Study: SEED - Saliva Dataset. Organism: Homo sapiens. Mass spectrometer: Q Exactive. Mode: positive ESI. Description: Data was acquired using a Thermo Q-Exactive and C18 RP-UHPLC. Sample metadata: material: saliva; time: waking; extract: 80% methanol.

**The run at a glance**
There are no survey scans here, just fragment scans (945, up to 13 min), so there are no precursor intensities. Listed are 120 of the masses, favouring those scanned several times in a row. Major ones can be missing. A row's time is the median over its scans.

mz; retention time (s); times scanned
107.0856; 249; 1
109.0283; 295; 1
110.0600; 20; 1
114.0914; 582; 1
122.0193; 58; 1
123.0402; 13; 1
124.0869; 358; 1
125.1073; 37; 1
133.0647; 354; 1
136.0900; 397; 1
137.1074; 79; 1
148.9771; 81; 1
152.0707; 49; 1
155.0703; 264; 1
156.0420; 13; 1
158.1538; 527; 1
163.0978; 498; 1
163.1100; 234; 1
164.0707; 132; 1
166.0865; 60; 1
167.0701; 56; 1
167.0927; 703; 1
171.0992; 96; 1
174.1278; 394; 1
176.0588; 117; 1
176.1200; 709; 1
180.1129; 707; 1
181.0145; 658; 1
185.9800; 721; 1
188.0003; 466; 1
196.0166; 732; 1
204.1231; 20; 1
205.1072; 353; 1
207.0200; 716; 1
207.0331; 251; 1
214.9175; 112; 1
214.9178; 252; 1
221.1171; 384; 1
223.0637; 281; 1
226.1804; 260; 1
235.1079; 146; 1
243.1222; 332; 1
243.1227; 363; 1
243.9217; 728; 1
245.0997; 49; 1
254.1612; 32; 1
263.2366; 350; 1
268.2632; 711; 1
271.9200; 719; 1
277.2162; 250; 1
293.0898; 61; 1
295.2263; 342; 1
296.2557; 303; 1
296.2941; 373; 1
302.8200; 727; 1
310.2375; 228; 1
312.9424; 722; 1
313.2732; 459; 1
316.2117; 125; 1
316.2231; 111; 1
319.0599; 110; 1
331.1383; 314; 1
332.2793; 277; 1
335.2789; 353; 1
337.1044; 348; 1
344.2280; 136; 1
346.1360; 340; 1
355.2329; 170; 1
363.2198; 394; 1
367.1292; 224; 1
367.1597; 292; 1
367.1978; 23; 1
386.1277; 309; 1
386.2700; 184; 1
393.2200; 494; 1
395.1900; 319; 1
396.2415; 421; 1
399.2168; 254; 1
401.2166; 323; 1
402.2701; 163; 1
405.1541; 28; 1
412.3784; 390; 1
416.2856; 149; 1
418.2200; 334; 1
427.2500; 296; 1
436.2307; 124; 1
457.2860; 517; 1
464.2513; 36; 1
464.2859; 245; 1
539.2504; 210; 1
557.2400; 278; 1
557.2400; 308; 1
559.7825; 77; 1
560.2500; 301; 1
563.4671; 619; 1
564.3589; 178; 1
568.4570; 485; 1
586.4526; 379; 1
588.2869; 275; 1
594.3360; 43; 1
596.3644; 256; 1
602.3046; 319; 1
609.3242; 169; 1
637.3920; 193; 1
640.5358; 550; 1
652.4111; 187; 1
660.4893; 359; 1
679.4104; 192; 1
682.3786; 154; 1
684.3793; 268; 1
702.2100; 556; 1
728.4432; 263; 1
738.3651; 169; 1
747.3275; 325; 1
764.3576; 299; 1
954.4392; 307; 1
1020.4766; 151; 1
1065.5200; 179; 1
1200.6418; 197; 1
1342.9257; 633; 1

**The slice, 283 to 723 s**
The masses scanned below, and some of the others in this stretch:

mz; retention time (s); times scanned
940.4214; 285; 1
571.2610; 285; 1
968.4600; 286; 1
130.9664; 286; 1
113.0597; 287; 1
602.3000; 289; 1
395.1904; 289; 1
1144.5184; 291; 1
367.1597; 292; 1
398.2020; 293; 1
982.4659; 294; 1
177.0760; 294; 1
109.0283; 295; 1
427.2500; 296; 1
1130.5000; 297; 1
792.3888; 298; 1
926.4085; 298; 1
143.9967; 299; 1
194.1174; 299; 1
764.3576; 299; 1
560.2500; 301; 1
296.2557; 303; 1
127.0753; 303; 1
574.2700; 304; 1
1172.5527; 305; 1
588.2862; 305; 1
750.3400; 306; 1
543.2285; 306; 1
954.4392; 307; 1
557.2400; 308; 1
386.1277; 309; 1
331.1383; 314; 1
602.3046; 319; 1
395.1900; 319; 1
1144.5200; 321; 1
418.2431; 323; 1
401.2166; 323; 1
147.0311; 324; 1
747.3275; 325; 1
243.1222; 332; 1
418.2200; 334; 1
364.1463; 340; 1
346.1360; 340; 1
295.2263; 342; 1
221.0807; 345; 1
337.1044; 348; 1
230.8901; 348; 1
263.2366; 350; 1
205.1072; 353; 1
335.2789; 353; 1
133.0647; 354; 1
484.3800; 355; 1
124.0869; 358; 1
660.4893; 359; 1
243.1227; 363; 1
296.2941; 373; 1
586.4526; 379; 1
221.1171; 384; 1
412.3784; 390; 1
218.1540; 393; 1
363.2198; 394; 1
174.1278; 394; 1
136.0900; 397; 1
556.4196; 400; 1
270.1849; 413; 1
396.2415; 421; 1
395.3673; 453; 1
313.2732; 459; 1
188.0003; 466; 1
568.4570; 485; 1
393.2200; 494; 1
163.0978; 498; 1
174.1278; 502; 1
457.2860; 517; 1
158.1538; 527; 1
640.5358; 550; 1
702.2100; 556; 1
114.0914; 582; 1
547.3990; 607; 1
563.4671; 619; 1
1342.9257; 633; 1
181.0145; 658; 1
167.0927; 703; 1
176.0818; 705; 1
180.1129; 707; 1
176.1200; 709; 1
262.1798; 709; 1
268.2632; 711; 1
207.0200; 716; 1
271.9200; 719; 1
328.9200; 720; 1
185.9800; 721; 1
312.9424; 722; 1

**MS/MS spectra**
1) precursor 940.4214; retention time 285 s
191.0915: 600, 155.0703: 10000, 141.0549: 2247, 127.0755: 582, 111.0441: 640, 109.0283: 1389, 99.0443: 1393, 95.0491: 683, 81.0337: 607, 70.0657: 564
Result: Fragments with one fitting formula: 155.0703 C8H11O3+, 141.0549 C7H9O3+, 127.0755 C7H11O2+, 111.0441 C6H7O2+, 109.0283 C6H5O2+, 99.0443 C5H7O2+, 95.0491 C6H7O+, 81.0337 C5H5O+, 70.0657 C4H8N+.

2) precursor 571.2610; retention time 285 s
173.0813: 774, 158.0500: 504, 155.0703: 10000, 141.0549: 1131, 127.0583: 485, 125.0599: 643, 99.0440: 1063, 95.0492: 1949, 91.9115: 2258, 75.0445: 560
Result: Ion formula probably C24H43O15+.
Peak assignments:
- 173.0813 C8H13O4+
- 155.0703 C8H11O3+
- 141.0549 C7H9O3+
- 125.0599 C7H9O2+
- 99.0440 C5H7O2+
- 95.0492 C6H7O+
- 75.0445 C3H7O2+

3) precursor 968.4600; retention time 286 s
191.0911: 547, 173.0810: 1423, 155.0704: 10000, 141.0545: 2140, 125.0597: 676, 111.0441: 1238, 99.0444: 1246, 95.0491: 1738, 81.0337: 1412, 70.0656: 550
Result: Fragments with one fitting formula: 173.0810 C8H13O4+, 155.0704 C8H11O3+, 141.0545 C7H9O3+, 125.0597 C7H9O2+, 111.0441 C6H7O2+, 99.0444 C5H7O2+, 95.0491 C6H7O+, 81.0337 C5H5O+, 70.0656 C4H8N+.

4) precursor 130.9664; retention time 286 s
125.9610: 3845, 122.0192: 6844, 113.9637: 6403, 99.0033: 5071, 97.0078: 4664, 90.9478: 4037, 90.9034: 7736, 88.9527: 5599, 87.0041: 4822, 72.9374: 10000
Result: Reads as iron adduct ion (FeC2H5NO2+).

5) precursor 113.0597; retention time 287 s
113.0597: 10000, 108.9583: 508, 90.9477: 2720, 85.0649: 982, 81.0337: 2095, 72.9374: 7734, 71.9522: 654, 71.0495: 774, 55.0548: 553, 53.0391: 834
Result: C6H9O2+; most likely C6H8O2 as [M+H]+. No structure assigned.

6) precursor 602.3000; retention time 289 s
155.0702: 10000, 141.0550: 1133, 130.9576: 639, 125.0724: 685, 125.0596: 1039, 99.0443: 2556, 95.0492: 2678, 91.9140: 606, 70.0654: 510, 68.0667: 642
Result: C25H48NO15+; most likely C25H44O15 as [M+NH4]+. No structure assigned. A better scan would help confirm this.
Peak assignments:
- 155.0702 C8H11O3+
- 141.0550 C7H9O3+
- 125.0596 C7H9O2+
- 99.0443 C5H7O2+
- 95.0492 C6H7O+

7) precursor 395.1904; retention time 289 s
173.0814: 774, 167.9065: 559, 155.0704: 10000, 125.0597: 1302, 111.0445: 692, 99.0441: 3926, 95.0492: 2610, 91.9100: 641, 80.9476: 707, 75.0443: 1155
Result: C17H31O10+; most likely C17H30O10 as [M+H]+. No structure assigned.
Structure candidates for C17H30O10 [M+H]+, most likely first:
- 0.10 COCC1OC(OC2C3COC(O3)C(OC)C2OC)C(OC)C(OC)C1O (in silico)
- 0.03 COCC1OC(OC2C3COC(O3)C(O)C2OC)C(OC)C(OC)C1OC (in silico)
- 0.03 COCC1OC(OC2C=C(OC)C(O)OC2CO)C(OC)C(OC)C1OC
- 0.03 COCC1OC(OC2C3COC(O3)C(OC)C2OC)C(O)C(OC)C1OC (in silico)
- 0.81 something else
Peak assignments:
- 173.0814 C8H13O4+
- 155.0704 C8H11O3+
- 125.0597 C7H9O2+
- 111.0445 C6H7O2+
- 99.0441 C5H7O2+
- 95.0492 C6H7O+
- 75.0443 C3H7O2+

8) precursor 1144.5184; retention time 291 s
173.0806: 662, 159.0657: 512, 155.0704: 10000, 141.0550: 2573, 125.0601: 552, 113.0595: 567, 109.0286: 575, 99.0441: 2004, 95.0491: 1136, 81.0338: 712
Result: Ion formula probably C54H82NO25+. Another ion of the same compound would help confirm this.
Peak assignments:
- 173.0806 C8H13O4+
- 159.0657 C7H11O4+
- 155.0704 C8H11O3+
- 141.0550 C7H9O3+
- 125.0601 C7H9O2+
- 113.0595 C6H9O2+
- 109.0286 C6H5O2+
- 99.0441 C5H7O2+
- 95.0491 C6H7O+
- 81.0338 C5H5O+

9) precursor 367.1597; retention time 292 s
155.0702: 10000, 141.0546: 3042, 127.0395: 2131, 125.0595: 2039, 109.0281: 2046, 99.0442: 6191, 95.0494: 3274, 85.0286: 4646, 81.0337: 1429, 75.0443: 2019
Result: Ion formula probably C15H27O10+.
Peak assignments:
- 155.0702 C8H11O3+
- 141.0546 C7H9O3+
- 127.0395 C6H7O3+
- 125.0595 C7H9O2+
- 109.0281 C6H5O2+
- 99.0442 C5H7O2+
- 95.0494 C6H7O+
- 85.0286 C4H5O2+
- 81.0337 C5H5O+
- 75.0443 C3H7O2+

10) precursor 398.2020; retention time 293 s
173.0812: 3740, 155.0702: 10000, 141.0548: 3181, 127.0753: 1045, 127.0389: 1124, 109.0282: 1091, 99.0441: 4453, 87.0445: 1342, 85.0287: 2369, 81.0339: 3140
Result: C16H32NO10+; most likely C16H28O10 as [M+NH4]+. No structure assigned.
Peak assignments:
- 173.0812 C8H13O4+
- 155.0702 C8H11O3+
- 141.0548 C7H9O3+
- 127.0753 C7H11O2+
- 127.0389 C6H7O3+
- 109.0282 C6H5O2+
- 99.0441 C5H7O2+
- 87.0445 C4H7O2+
- 85.0287 C4H5O2+
- 81.0339 C5H5O+

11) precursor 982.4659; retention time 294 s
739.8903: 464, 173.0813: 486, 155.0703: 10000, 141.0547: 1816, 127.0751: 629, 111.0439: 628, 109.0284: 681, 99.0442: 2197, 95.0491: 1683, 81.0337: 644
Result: Fragments with one fitting formula: 155.0703 C8H11O3+, 141.0547 C7H9O3+, 111.0439 C6H7O2+, 109.0284 C6H5O2+, 99.0442 C5H7O2+, 95.0491 C6H7O+, 81.0337 C5H5O+.

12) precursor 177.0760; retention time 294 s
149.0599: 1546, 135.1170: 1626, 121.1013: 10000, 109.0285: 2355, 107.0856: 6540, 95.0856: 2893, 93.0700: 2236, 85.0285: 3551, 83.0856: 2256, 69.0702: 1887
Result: Composition C7H13O5+; not identified further.

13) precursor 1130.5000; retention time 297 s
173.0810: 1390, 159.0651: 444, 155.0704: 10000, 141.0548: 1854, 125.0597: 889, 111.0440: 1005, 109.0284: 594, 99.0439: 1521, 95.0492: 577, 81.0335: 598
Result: Fragments with one fitting formula: 155.0704 C8H11O3+, 141.0548 C7H9O3+, 125.0597 C7H9O2+, 111.0440 C6H7O2+, 109.0284 C6H5O2+, 99.0439 C5H7O2+, 95.0492 C6H7O+, 81.0335 C5H5O+.

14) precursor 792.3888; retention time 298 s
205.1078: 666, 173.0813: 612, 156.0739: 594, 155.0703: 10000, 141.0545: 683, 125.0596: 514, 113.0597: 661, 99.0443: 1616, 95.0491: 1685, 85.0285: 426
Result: Fragments with one fitting formula: 155.0703 C8H11O3+, 141.0545 C7H9O3+, 125.0596 C7H9O2+, 113.0597 C6H9O2+, 99.0443 C5H7O2+, 95.0491 C6H7O+.

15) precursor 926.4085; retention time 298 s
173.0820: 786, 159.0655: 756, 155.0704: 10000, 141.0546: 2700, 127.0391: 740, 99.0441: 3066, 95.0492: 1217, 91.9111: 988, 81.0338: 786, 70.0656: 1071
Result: Fragments with one fitting formula: 159.0655 C7H11O4+, 155.0704 C8H11O3+, 141.0546 C7H9O3+, 127.0391 C6H7O3+, 99.0441 C5H7O2+, 95.0492 C6H7O+, 81.0338 C5H5O+, 70.0656 C4H8N+.

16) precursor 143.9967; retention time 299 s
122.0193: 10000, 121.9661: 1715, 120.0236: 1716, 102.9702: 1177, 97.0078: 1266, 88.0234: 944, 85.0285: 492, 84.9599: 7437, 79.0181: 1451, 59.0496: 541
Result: Fragments with one fitting formula: 79.0181 C5H3O+.

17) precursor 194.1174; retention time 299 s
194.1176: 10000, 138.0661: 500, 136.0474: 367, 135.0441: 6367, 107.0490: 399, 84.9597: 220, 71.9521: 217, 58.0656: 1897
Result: Tentatively (4-carboxyphenyl)methyl-trimethylazanium, C[N+](C)(C)Cc1ccc(C(=O)O)cc1 (C11H16NO2, [M]+).
Structure candidates for C11H16NO2 [M]+, most likely first:
- 0.56 (4-carboxyphenyl)methyl-trimethylazanium, C[N+](C)(C)Cc1ccc(C(=O)O)cc1
- 0.06 (3-carboxyphenyl)methyl-trimethylazanium, C[N+](C)(C)Cc1cccc(C(=O)O)c1
- 0.38 something else
Peak assignments:
- 194.1176 C11H16NO2+ (precursor)
- 135.0441 C8H7O2+ (loss of C3H9N)
- 107.0490 C7H7O+ (loss of C4H9NO)
- 58.0656 C3H8N+ (loss of C8H8O2)

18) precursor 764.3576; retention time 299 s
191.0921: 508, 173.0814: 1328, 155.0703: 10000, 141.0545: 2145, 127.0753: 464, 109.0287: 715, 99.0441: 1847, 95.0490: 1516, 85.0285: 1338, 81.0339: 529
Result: C31H58NO20+; most likely C31H54O20 as [M+NH4]+. No structure assigned.
Peak assignments:
- 191.0921 C8H15O5+
- 173.0814 C8H13O4+
- 155.0703 C8H11O3+
- 141.0545 C7H9O3+
- 127.0753 C7H11O2+
- 109.0287 C6H5O2+
- 99.0441 C5H7O2+
- 95.0490 C6H7O+
- 85.0285 C4H5O2+
- 81.0339 C5H5O+

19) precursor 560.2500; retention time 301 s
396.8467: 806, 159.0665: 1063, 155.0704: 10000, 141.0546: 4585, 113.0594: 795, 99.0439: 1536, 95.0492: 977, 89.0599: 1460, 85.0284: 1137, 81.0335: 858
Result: Fragments with one fitting formula: 159.0665 C8H7N4+, 155.0704 C8H11O3+, 141.0546 C7H9O3+, 99.0439 C5H7O2+, 95.0492 C6H7O+, 89.0599 C4H9O2+, 85.0284 C4H5O2+, 81.0335 C5H5O+. Candidate ion formulas, none certain: C30H34N5O6+ 0.09.

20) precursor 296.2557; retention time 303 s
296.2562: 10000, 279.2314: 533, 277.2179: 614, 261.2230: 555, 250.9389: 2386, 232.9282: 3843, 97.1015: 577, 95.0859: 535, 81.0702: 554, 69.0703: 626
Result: Likely inorganic or metal-containing ion. A better scan would help confirm this.

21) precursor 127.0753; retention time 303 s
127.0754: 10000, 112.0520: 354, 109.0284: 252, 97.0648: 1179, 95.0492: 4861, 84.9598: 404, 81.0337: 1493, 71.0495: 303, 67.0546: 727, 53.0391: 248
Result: C7H11O2+; most likely C7H10O2 as [M+H]+. No structure assigned.
Peak assignments:
- 127.0754 C7H11O2+ (precursor)
- 97.0648 C6H9O+ (loss of CH2O)
- 95.0492 C6H7O+ (loss of CH4O)
- 81.0337 C5H5O+ (loss of C2H6O)
- 71.0495 C4H7O+ (loss of C3H4O)
- 67.0546 C5H7+ (loss of C2H4O2)
- 53.0391 C4H5+ (loss of C3H6O2)

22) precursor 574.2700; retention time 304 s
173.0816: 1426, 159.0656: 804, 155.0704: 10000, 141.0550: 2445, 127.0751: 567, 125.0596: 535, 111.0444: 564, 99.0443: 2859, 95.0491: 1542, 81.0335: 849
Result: C23H44NO15+; most likely C23H40O15 as [M+NH4]+. No structure assigned.
Peak assignments:
- 173.0816 C8H13O4+
- 159.0656 C7H11O4+
- 155.0704 C8H11O3+
- 141.0550 C7H9O3+
- 127.0751 C7H11O2+
- 125.0596 C7H9O2+
- 111.0444 C6H7O2+
- 99.0443 C5H7O2+
- 95.0491 C6H7O+
- 81.0335 C5H5O+

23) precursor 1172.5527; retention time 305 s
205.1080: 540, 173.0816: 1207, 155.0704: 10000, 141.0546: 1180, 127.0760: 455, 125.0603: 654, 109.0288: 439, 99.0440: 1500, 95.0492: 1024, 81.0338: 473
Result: Fragments with one fitting formula: 155.0704 C8H11O3+, 141.0546 C7H9O3+, 125.0603 C7H9O2+, 99.0440 C5H7O2+, 95.0492 C6H7O+.

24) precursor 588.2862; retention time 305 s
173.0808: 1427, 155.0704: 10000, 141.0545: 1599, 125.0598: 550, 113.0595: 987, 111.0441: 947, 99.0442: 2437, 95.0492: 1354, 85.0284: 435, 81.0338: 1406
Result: Ion formula probably C24H46NO15+.
Peak assignments:
- 173.0808 C8H13O4+
- 155.0704 C8H11O3+
- 141.0545 C7H9O3+
- 125.0598 C7H9O2+
- 113.0595 C6H9O2+
- 111.0441 C6H7O2+
- 99.0442 C5H7O2+
- 95.0492 C6H7O+
- 85.0284 C4H5O2+
- 81.0338 C5H5O+

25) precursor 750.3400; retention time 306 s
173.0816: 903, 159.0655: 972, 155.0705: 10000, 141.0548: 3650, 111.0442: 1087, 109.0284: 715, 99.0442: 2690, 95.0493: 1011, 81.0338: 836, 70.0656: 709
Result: Fragments with one fitting formula: 159.0655 C7H11O4+, 155.0705 C8H11O3+, 141.0548 C7H9O3+, 111.0442 C6H7O2+, 109.0284 C6H5O2+, 99.0442 C5H7O2+, 95.0493 C6H7O+, 81.0338 C5H5O+, 70.0656 C4H8N+.

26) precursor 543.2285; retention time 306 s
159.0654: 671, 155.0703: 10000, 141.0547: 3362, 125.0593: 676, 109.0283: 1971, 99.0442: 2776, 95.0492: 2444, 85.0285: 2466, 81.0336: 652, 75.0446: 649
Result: Ion formula probably C22H39O15+. Another ion of the same compound would help confirm this.
Peak assignments:
- 159.0654 C7H11O4+
- 155.0703 C8H11O3+
- 141.0547 C7H9O3+
- 125.0593 C7H9O2+
- 109.0283 C6H5O2+
- 99.0442 C5H7O2+
- 95.0492 C6H7O+
- 85.0285 C4H5O2+
- 81.0336 C5H5O+
- 75.0446 C3H7O2+

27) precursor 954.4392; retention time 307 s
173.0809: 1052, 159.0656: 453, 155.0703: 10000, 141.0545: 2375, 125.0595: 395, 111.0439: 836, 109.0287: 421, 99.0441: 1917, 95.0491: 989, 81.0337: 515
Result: Fragments with one fitting formula: 155.0703 C8H11O3+, 141.0545 C7H9O3+, 111.0439 C6H7O2+, 99.0441 C5H7O2+, 95.0491 C6H7O+, 81.0337 C5H5O+.

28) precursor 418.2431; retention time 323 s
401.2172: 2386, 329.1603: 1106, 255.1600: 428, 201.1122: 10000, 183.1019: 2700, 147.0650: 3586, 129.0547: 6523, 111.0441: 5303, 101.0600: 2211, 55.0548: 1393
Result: Formula C20H32O8, ion [M+NH4]+. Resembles (AA-BD)2 cylic (O=C1CCCCC(=O)OCCCCOC(=O)CCCCC(=O)OCCCCO1) but not peak for peak; possibly an isomer.
Peak assignments:
- 401.2172 C20H33O8+ (loss of NH3)
- 255.1600 C14H23O4+ (loss of C6H13NO4)
- 201.1122 C10H17O4+
- 183.1019 C10H15O3+
- 147.0650 C6H11O4+
- 129.0547 C6H9O3+
- 111.0441 C6H7O2+
- 101.0600 C5H9O2+
- 55.0548 C4H7+

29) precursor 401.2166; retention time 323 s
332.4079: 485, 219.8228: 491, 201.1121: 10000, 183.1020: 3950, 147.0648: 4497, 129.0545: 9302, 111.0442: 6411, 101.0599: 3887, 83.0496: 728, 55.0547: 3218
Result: Comes out with scan 28, and the two masses fit one molecule, C20H32O8, as [M+NH4]+ there and [M+H]+ here. So this ion is probably C20H33O8+.
Peak assignments:
- 201.1121 C10H17O4+
- 183.1020 C10H15O3+
- 147.0648 C6H11O4+
- 129.0545 C6H9O3+
- 111.0442 C6H7O2+
- 101.0599 C5H9O2+
- 83.0496 C5H7O+
- 55.0547 C4H7+

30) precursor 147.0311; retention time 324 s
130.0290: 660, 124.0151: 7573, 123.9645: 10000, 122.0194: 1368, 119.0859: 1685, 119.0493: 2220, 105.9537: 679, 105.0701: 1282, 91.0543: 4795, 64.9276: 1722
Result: No confident match or formula.

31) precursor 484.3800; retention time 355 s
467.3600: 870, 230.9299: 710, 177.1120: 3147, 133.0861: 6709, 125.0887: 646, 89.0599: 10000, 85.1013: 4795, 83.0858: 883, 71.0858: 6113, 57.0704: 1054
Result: Fragments with one fitting formula: 133.0861 C6H13O3+, 89.0599 C4H9O2+, 85.1013 C6H13+, 83.0858 C6H11+, 71.0858 C5H11+, 57.0704 C4H9+.

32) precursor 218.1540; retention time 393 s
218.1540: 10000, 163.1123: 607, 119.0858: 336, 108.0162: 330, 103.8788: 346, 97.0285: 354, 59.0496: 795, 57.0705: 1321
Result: Composition C14H20NO+; not identified further.
Peak assignments:
- 218.1540 C14H20NO+ (precursor)
- 163.1123 C11H15O+ (loss of C3H5N)
- 119.0858 C9H11+ (loss of C5H9NO)
- 59.0496 C3H7O+ (loss of C11H13N)
- 57.0705 C4H9+ (loss of C10H11NO)

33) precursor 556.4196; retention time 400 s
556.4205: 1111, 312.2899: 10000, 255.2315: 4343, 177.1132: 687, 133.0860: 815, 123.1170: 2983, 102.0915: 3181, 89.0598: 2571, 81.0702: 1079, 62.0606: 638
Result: C31H58NO7+; most likely C31H57NO7 as [M+H]+. No structure assigned.
Structure candidates for C31H57NO7 [M+H]+, most likely first:
- 0.18 CCCCCCCCCCCCCC(=O)OCCN1C(C)(C)CC(OC(=O)CCC(=O)OCCO)CC1(C)C (in silico)
- 0.82 something else
Peak assignments:
- 556.4205 C31H58NO7+ (precursor)
- 312.2899 C19H38NO2+
- 255.2315 C16H31O2+
- 123.1170 C9H15+
- 102.0915 C5H12NO+
- 81.0702 C6H9+
- 62.0606 C2H8NO+

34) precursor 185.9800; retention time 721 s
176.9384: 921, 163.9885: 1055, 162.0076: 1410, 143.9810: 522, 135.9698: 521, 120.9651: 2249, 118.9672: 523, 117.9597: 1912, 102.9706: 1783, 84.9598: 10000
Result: Likely inorganic or metal-containing ion.

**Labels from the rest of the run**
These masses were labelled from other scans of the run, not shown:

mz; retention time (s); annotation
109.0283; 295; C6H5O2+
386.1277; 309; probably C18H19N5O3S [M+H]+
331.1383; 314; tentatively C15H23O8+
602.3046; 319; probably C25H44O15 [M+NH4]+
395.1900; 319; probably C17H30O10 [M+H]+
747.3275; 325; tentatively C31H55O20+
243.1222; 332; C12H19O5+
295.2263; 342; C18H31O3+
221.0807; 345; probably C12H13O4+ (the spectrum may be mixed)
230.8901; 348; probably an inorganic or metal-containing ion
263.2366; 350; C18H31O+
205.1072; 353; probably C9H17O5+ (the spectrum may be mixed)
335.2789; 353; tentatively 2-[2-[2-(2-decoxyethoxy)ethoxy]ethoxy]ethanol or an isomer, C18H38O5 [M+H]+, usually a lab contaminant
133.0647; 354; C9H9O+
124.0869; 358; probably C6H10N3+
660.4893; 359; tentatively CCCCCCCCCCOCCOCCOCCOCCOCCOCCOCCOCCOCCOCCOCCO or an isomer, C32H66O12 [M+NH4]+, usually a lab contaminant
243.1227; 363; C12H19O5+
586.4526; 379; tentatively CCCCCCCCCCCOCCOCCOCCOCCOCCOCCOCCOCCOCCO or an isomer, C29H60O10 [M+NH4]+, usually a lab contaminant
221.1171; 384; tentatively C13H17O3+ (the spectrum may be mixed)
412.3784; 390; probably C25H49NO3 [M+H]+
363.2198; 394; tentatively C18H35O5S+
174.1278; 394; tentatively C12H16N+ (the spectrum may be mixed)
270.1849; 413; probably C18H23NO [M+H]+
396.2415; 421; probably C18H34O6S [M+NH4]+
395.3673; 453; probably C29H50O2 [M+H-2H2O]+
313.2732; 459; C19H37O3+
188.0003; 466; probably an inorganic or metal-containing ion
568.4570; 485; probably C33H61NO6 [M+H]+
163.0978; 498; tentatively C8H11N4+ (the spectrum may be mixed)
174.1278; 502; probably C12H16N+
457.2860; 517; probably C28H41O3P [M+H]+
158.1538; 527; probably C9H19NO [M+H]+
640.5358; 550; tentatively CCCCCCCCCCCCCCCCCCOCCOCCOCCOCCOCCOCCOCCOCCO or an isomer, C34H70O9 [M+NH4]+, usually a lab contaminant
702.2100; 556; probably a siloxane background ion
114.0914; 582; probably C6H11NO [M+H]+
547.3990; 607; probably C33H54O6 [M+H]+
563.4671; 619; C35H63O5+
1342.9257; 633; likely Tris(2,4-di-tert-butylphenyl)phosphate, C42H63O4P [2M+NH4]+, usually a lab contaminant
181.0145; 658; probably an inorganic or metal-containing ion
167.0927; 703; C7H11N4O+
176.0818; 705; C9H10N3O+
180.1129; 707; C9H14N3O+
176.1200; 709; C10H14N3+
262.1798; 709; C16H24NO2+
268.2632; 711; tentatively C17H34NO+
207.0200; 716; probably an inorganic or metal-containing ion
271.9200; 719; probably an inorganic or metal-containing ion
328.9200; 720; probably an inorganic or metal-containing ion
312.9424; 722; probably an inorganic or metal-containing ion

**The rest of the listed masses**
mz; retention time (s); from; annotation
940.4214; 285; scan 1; unknown
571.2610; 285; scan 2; tentatively C24H43O15+
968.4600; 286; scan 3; unknown
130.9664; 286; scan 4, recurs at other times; probably an iron adduct ion (perhaps background, or a peak's tail)
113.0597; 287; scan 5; probably C6H8O2 [M+H]+
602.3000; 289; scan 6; probably C25H44O15 [M+NH4]+
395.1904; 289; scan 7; probably C17H30O10 [M+H]+
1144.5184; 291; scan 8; tentatively C54H82NO25+
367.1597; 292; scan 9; tentatively C15H27O10+
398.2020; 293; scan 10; probably C16H28O10 [M+NH4]+
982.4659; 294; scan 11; unknown
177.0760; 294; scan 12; probably C7H13O5+
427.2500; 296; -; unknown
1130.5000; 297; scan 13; unknown
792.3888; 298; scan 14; unknown
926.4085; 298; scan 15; unknown
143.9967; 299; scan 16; unknown
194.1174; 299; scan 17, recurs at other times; tentatively (4-carboxyphenyl)methyl-trimethylazanium, C11H16NO2 [M]+, usually a lab contaminant (perhaps background, or a peak's tail)
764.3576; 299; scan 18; probably C31H54O20 [M+NH4]+
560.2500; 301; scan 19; unknown
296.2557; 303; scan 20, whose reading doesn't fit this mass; unknown
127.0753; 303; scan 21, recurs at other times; probably C7H10O2 [M+H]+ (perhaps background, or a peak's tail)
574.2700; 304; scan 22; probably C23H40O15 [M+NH4]+
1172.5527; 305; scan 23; unknown
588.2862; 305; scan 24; tentatively C24H46NO15+
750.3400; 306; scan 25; unknown
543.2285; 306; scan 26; tentatively C22H39O15+
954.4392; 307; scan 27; unknown
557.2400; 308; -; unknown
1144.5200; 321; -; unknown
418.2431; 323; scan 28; tentatively (AA-BD)2 cylic or an isomer, C20H32O8 [M+NH4]+, usually a lab contaminant
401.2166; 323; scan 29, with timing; probably [M+H]+ of the molecule that gives 418.2431 (tentatively (AA-BD)2 cylic or an isomer), usually a lab contaminant
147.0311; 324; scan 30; unknown
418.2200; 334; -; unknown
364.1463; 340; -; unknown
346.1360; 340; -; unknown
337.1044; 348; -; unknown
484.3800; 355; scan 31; unknown
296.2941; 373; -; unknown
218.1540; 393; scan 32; C14H20NO+
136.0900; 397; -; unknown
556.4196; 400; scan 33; probably C31H57NO7 [M+H]+
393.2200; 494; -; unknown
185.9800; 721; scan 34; probably an inorganic or metal-containing ion

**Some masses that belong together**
- At 323 s, 2 masses probably come from one molecule, tentatively (AA-BD)2 cylic or an isomer (C20H32O8), usually a lab contaminant: 418.2431 [M+NH4]+ and 401.2166 [M+H]+.